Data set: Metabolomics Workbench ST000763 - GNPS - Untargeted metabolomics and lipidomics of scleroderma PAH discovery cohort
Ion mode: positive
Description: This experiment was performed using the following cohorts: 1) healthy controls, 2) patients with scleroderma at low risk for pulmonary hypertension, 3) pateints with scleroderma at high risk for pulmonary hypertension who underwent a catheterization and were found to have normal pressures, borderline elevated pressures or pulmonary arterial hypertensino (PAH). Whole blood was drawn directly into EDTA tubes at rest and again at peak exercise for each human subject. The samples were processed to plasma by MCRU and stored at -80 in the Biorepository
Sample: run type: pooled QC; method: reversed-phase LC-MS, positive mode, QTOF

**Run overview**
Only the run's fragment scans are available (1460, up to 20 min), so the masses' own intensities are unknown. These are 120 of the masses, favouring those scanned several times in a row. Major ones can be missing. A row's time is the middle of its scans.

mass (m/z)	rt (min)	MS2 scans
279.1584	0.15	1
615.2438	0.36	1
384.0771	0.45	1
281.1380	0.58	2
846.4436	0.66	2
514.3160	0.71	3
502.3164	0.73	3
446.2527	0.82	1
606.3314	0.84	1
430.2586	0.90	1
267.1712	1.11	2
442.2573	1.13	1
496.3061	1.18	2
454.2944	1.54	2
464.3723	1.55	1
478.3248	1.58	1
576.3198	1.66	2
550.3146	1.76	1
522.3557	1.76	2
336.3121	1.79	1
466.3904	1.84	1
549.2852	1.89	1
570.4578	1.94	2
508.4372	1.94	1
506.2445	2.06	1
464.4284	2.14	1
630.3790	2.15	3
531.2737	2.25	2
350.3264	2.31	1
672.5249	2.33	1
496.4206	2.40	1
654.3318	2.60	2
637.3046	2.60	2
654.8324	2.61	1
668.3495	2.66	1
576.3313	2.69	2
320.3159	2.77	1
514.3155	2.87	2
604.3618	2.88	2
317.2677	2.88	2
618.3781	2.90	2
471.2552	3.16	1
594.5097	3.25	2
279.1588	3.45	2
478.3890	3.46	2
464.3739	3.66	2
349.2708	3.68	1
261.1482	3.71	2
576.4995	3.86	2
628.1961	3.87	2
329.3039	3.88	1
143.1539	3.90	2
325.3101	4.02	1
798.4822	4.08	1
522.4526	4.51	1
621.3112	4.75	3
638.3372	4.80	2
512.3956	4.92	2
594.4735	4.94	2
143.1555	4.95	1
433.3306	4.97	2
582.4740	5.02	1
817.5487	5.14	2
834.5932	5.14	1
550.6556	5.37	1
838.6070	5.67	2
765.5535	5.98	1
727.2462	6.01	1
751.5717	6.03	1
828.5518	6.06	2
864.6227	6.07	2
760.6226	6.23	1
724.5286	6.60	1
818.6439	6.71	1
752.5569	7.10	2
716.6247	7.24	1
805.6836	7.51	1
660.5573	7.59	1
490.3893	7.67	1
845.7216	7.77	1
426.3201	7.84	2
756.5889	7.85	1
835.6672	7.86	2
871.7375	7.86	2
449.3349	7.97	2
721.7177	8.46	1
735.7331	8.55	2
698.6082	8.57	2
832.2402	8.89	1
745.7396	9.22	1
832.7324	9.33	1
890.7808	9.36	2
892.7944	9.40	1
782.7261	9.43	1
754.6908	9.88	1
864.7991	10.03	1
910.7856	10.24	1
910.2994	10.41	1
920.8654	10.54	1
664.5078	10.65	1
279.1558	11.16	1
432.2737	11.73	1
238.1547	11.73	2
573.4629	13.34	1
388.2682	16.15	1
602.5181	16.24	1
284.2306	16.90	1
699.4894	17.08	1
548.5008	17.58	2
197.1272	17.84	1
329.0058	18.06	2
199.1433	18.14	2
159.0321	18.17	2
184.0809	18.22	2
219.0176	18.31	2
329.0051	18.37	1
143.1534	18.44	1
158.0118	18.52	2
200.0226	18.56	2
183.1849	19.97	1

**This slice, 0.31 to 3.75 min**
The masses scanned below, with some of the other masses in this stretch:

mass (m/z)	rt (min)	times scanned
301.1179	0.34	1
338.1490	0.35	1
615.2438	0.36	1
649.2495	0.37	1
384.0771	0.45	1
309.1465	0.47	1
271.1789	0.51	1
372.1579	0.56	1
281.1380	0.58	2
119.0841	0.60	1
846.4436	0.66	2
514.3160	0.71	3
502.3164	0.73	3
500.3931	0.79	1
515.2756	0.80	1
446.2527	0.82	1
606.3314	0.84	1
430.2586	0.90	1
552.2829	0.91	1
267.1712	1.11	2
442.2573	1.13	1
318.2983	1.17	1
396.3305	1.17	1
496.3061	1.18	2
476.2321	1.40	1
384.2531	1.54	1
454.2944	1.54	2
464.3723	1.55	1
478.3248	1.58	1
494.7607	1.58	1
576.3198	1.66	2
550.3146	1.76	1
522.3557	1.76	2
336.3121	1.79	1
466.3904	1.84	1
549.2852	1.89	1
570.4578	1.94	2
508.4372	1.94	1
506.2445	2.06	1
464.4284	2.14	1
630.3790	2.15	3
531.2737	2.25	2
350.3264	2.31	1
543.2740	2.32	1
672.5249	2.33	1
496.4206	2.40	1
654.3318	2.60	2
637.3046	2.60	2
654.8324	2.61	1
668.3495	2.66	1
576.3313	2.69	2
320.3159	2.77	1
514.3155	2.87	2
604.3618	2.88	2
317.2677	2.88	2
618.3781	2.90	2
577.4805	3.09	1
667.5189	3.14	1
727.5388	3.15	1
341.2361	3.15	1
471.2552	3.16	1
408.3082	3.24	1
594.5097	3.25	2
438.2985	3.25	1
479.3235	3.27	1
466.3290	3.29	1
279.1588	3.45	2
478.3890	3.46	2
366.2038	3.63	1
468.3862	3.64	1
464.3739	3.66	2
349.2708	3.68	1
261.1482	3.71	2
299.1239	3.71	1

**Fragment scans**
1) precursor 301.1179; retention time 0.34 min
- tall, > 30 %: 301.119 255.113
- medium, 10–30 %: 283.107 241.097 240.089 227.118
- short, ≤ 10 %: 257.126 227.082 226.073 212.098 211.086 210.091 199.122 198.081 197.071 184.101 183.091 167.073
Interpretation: Composition C16H17N2O4+; not identified further.

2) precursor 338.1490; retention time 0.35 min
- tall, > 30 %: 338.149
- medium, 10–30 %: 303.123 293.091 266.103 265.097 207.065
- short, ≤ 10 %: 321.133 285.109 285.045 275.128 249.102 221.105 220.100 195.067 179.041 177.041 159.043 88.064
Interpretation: Fragment formulas: 293.091 C17H13N2O3+, 265.097 C16H13N2O2+, 249.102 C16H13N2O+, 159.043 C10H7O2+. [M+H]+ of C19H19N3O3: Zolpidem carboxylic acid, Cc1ccc2nc(-c3ccc(C(=O)O)cc3)c(CC(=O)N(C)C)n2c1, or an isomer much like it. Class: Azoles.
Structure candidates for C19H19N3O3 [M+H]+, most likely first: Zolpidem carboxylic acid, Cc1ccc2nc(-c3ccc(C(=O)O)cc3)c(CC(=O)N(C)C)n2c1, p=0.33; Cc1ccc(-c2nc3ccc(C(=O)O)cn3c2CC(=O)N(C)C)cc1, p=0.14; not listed, p=0.53

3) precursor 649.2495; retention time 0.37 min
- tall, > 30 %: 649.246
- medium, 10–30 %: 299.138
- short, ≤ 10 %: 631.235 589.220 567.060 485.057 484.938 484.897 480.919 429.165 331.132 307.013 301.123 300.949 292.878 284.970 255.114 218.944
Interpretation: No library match. Formula: undetermined. Losses from the precursor: H2O to 631.235.

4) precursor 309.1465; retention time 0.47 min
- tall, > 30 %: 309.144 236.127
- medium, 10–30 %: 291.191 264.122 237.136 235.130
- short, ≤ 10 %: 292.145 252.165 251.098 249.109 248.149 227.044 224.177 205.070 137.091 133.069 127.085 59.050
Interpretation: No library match. Formula: undetermined. By mass alone: 59.050 C3H7O+.

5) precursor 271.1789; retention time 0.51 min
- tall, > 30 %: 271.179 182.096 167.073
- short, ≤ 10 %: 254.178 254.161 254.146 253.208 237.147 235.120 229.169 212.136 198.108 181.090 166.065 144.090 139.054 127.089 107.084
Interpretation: Fragment formulas: 182.096 C13H12N+, 139.054 C11H7+. C17H22N2O, seen as [M+H]+. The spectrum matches Doxylamine, CN(C)CCOC(C)(c1ccccc1)c1ccccn1 (MSI level 2). Compound class: Benzene and substituted derivatives.

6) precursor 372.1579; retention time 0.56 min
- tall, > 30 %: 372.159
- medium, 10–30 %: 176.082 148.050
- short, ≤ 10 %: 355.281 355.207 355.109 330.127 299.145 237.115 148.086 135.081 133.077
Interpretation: [M+H]+ of Trazodone (C19H22ClN5O); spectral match. c1ccn2c(=O)n(CCCN3CCN(c4cccc(Cl)c4)CC3)nc2c1. Class: Organoheterocyclic compounds / Diazinanes.

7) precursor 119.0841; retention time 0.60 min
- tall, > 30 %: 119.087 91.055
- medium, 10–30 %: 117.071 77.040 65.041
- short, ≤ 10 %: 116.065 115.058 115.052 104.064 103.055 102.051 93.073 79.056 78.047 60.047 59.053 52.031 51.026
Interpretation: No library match. Formula: undetermined. By mass alone: 103.055 C8H7+.

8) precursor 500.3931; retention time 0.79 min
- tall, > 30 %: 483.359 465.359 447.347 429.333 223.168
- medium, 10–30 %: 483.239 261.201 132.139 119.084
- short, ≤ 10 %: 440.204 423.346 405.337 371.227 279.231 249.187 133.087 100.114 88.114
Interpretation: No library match. Formula: undetermined. By mass alone: 132.139 C7H18NO+.

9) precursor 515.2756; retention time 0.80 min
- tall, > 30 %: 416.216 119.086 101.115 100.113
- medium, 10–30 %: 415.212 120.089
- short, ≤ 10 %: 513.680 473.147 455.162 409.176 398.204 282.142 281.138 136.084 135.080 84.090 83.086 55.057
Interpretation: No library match. Formula: undetermined. By mass alone: 119.086 C9H11+, 100.113 C6H14N+, 83.086 C6H11+.

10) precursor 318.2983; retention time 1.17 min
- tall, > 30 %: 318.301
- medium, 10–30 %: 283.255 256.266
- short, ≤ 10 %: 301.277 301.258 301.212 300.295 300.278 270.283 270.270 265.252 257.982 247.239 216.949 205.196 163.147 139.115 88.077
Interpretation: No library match. Formula: undetermined.

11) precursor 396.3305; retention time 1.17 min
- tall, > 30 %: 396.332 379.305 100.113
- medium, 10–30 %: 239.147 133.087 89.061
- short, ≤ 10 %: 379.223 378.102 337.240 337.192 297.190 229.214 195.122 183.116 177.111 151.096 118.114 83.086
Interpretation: Assigned ions: 379.305 C20H43O6+, 177.111 C8H17O4+, 133.087 C6H13O3+. Composition C20H46NO6+; not identified further. Class: Organooxygen compounds.

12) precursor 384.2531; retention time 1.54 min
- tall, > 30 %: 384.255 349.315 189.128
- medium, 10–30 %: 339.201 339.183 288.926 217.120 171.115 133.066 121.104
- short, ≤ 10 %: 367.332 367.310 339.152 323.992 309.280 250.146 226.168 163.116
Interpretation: Assigned product ions: 189.128 C13H17O+, 133.066 C9H9O+. Composition C24H34NO3+; not identified further.

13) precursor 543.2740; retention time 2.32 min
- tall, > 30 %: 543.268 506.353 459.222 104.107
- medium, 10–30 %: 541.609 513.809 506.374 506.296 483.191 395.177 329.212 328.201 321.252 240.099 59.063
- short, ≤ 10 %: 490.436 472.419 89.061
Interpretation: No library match. Formula: undetermined. By mass alone: 104.107 C5H14NO+, 89.061 C4H9O2+. Often a marker: 104.107 (choline), 89.061 (polyethylene glycol unit); isomers are possible.

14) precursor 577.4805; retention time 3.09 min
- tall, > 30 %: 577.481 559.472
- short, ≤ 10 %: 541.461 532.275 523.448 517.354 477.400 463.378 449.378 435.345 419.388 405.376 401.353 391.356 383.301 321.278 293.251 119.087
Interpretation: Fragments: 559.472 C36H63O4+, 541.461 C36H61O3+, 523.448 C36H59O2+, 463.378 C29H51O4+, 435.345 C27H47O4+, 405.376 C27H49O2+. Tentative composition C36H65O5+.

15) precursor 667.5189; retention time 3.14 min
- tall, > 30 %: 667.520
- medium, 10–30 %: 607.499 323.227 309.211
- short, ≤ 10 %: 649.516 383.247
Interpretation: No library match. Tentative formulas, best first: C36H77O6P2+ 0.33. Losses from the precursor: C2H4O2 to 607.499.

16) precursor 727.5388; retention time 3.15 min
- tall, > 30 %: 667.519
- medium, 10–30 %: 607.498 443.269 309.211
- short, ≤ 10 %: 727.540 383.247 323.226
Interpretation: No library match. Tentative formulas, best first: C40H76N2O7P+ 0.17. Losses from the precursor: C2H4O2 to 667.519.

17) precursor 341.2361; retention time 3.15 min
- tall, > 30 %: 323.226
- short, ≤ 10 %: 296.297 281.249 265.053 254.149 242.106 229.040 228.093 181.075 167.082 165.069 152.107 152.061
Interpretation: Likely calcium adduct ion: CaC18H37O3+.

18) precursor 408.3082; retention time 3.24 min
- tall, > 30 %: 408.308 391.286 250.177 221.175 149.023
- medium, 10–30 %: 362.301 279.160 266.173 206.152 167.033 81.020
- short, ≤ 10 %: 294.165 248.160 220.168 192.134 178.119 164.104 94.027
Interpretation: Tentative composition C24H42NO4+. A better scan would help confirm this.
Structure candidates for C24H38O4 [M+NH4]+, most likely first: Bis(2-ethylhexyl) terephthalate, CCCCC(CC)COC(=O)c1ccc(C(=O)OCC(CC)CCCC)cc1, p=0.29; bis(2-ethylhexyl) benzene-1,3-dicarboxylate, CCCCC(CC)COC(=O)c1cccc(C(=O)OCC(CC)CCCC)c1, p=0.07; dioctyl benzene-1,4-dicarboxylate, CCCCCCCCOC(=O)c1ccc(C(=O)OCCCCCCCC)cc1, p=0.04; bis(6-methylheptyl) benzene-1,3-dicarboxylate, CC(C)CCCCCOC(=O)c1cccc(C(=O)OCCCCCC(C)C)c1, p=0.03; dioctyl benzene-1,3-dicarboxylate, CCCCCCCCOC(=O)c1cccc(C(=O)OCCCCCCCC)c1, p=0.03; not listed, p=0.54

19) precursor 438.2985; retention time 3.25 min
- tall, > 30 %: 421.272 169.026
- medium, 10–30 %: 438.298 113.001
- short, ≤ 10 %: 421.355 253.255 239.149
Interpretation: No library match. Tentative formulas, best first: C21H45NO6P+ 0.77. Assuming C21H45NO6P+: peaks explained: 421.272 C21H42O6P+, 169.026 C4H10O5P+, 113.001 CH6O4P+. Losses from the precursor: NH3 to 421.272.

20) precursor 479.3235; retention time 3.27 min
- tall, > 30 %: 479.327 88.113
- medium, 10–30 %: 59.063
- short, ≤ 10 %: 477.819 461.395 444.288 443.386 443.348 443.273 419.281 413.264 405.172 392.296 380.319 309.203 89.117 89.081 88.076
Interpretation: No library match. Formula: undetermined. By mass alone: 88.113 C5H14N+, 88.076 C4H10NO+.

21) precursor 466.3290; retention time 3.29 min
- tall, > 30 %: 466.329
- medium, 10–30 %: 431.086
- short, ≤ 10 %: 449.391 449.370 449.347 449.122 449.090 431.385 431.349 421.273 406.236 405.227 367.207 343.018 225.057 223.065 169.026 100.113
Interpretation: Tentative composition C23H49NO6P+. The call may need more than this one scan.

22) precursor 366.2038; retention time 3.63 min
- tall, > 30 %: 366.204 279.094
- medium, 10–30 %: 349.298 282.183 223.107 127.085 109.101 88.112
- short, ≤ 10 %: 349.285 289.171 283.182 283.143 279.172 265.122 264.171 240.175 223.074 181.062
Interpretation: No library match. Formula: undetermined. By mass alone: 109.101 C8H13+, 88.112 C5H14N+.

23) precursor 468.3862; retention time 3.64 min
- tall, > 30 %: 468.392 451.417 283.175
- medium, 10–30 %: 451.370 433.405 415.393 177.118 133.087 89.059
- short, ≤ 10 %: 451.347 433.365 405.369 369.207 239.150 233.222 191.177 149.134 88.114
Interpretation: Tentative composition C24H54NO7+. The call may need more than this one scan.

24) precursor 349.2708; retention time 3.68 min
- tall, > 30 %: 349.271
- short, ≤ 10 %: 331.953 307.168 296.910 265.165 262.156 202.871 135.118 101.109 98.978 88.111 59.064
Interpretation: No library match. Formula: undetermined. By mass alone: 135.118 C10H15+, 88.111 C5H14N+.

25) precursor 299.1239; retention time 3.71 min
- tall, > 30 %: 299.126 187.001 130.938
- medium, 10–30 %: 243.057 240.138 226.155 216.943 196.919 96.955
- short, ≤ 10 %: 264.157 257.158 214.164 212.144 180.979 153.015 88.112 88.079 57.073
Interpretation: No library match. Formula: undetermined. By mass alone: 88.112 C5H14N+.

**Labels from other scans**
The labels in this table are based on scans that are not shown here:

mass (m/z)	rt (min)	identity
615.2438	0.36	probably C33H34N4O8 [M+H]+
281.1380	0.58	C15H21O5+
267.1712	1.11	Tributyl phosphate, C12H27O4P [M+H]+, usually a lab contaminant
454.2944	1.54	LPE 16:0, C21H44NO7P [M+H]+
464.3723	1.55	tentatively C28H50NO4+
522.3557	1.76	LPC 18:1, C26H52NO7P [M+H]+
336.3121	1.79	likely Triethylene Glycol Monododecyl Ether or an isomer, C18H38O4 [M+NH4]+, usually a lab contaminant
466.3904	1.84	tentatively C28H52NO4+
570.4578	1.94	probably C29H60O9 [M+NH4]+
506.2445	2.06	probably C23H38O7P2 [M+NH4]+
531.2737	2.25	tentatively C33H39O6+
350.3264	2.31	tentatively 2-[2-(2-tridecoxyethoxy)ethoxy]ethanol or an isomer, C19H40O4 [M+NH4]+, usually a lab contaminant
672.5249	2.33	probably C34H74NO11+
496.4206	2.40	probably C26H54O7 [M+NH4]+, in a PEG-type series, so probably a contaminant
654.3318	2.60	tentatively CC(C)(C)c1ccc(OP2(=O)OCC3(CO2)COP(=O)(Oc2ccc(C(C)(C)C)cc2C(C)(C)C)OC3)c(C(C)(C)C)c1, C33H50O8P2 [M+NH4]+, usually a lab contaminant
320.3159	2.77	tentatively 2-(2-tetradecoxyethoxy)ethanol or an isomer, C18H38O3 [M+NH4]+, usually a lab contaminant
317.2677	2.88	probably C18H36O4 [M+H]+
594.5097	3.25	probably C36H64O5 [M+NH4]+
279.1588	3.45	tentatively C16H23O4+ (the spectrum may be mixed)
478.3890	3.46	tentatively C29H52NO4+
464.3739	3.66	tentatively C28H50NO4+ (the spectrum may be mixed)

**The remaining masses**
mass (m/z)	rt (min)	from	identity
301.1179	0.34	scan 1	C16H17N2O4+
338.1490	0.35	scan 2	Zolpidem carboxylic acid or an isomer, C19H19N3O3 [M+H]+
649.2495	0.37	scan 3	unlabelled
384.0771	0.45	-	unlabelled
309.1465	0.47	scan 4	unlabelled
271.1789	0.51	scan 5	putatively Doxylamine, C17H22N2O [M+H]+
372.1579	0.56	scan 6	putatively Trazodone, C19H22ClN5O [M+H]+
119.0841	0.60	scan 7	unlabelled
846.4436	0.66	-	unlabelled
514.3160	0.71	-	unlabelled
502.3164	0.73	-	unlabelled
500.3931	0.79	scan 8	unlabelled
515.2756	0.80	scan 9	unlabelled
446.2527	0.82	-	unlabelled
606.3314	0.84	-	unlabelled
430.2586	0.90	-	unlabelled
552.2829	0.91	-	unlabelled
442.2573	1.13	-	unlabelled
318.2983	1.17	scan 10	unlabelled
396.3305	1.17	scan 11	C20H46NO6+
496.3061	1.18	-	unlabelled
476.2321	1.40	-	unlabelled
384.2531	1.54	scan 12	probably C24H34NO3+
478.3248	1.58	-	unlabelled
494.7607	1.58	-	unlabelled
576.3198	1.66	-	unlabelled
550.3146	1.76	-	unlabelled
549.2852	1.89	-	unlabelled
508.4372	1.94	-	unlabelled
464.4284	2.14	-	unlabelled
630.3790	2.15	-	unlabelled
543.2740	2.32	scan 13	unlabelled
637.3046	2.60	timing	probably [M+H]+ of the molecule that gives 654.3318 (C33H50O8P2), usually a lab contaminant
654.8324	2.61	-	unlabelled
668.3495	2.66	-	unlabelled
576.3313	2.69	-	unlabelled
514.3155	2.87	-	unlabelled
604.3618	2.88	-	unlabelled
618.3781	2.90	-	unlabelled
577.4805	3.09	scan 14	tentatively C36H65O5+
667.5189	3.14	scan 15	unlabelled
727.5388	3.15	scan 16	unlabelled
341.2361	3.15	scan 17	probably a calcium adduct ion
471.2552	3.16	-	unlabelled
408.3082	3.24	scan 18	tentatively C24H42NO4+
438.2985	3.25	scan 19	unlabelled
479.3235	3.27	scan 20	unlabelled
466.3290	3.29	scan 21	tentatively C23H49NO6P+
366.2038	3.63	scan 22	unlabelled
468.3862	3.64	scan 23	tentatively C24H54NO7+
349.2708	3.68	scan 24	unlabelled
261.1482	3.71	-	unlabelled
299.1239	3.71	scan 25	unlabelled

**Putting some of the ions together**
- At 2.60 min, 2 masses probably come from one molecule, tentatively CC(C)(C)c1ccc(OP2(=O)OCC3(CO2)COP(=O)(Oc2ccc(C(C)(C)C)cc2C(C)(C)C)OC3)c(C(C)(C)C)c1 (C33H50O8P2), usually a lab contaminant: 654.3318 [M+NH4]+ and 637.3046 [M+H]+.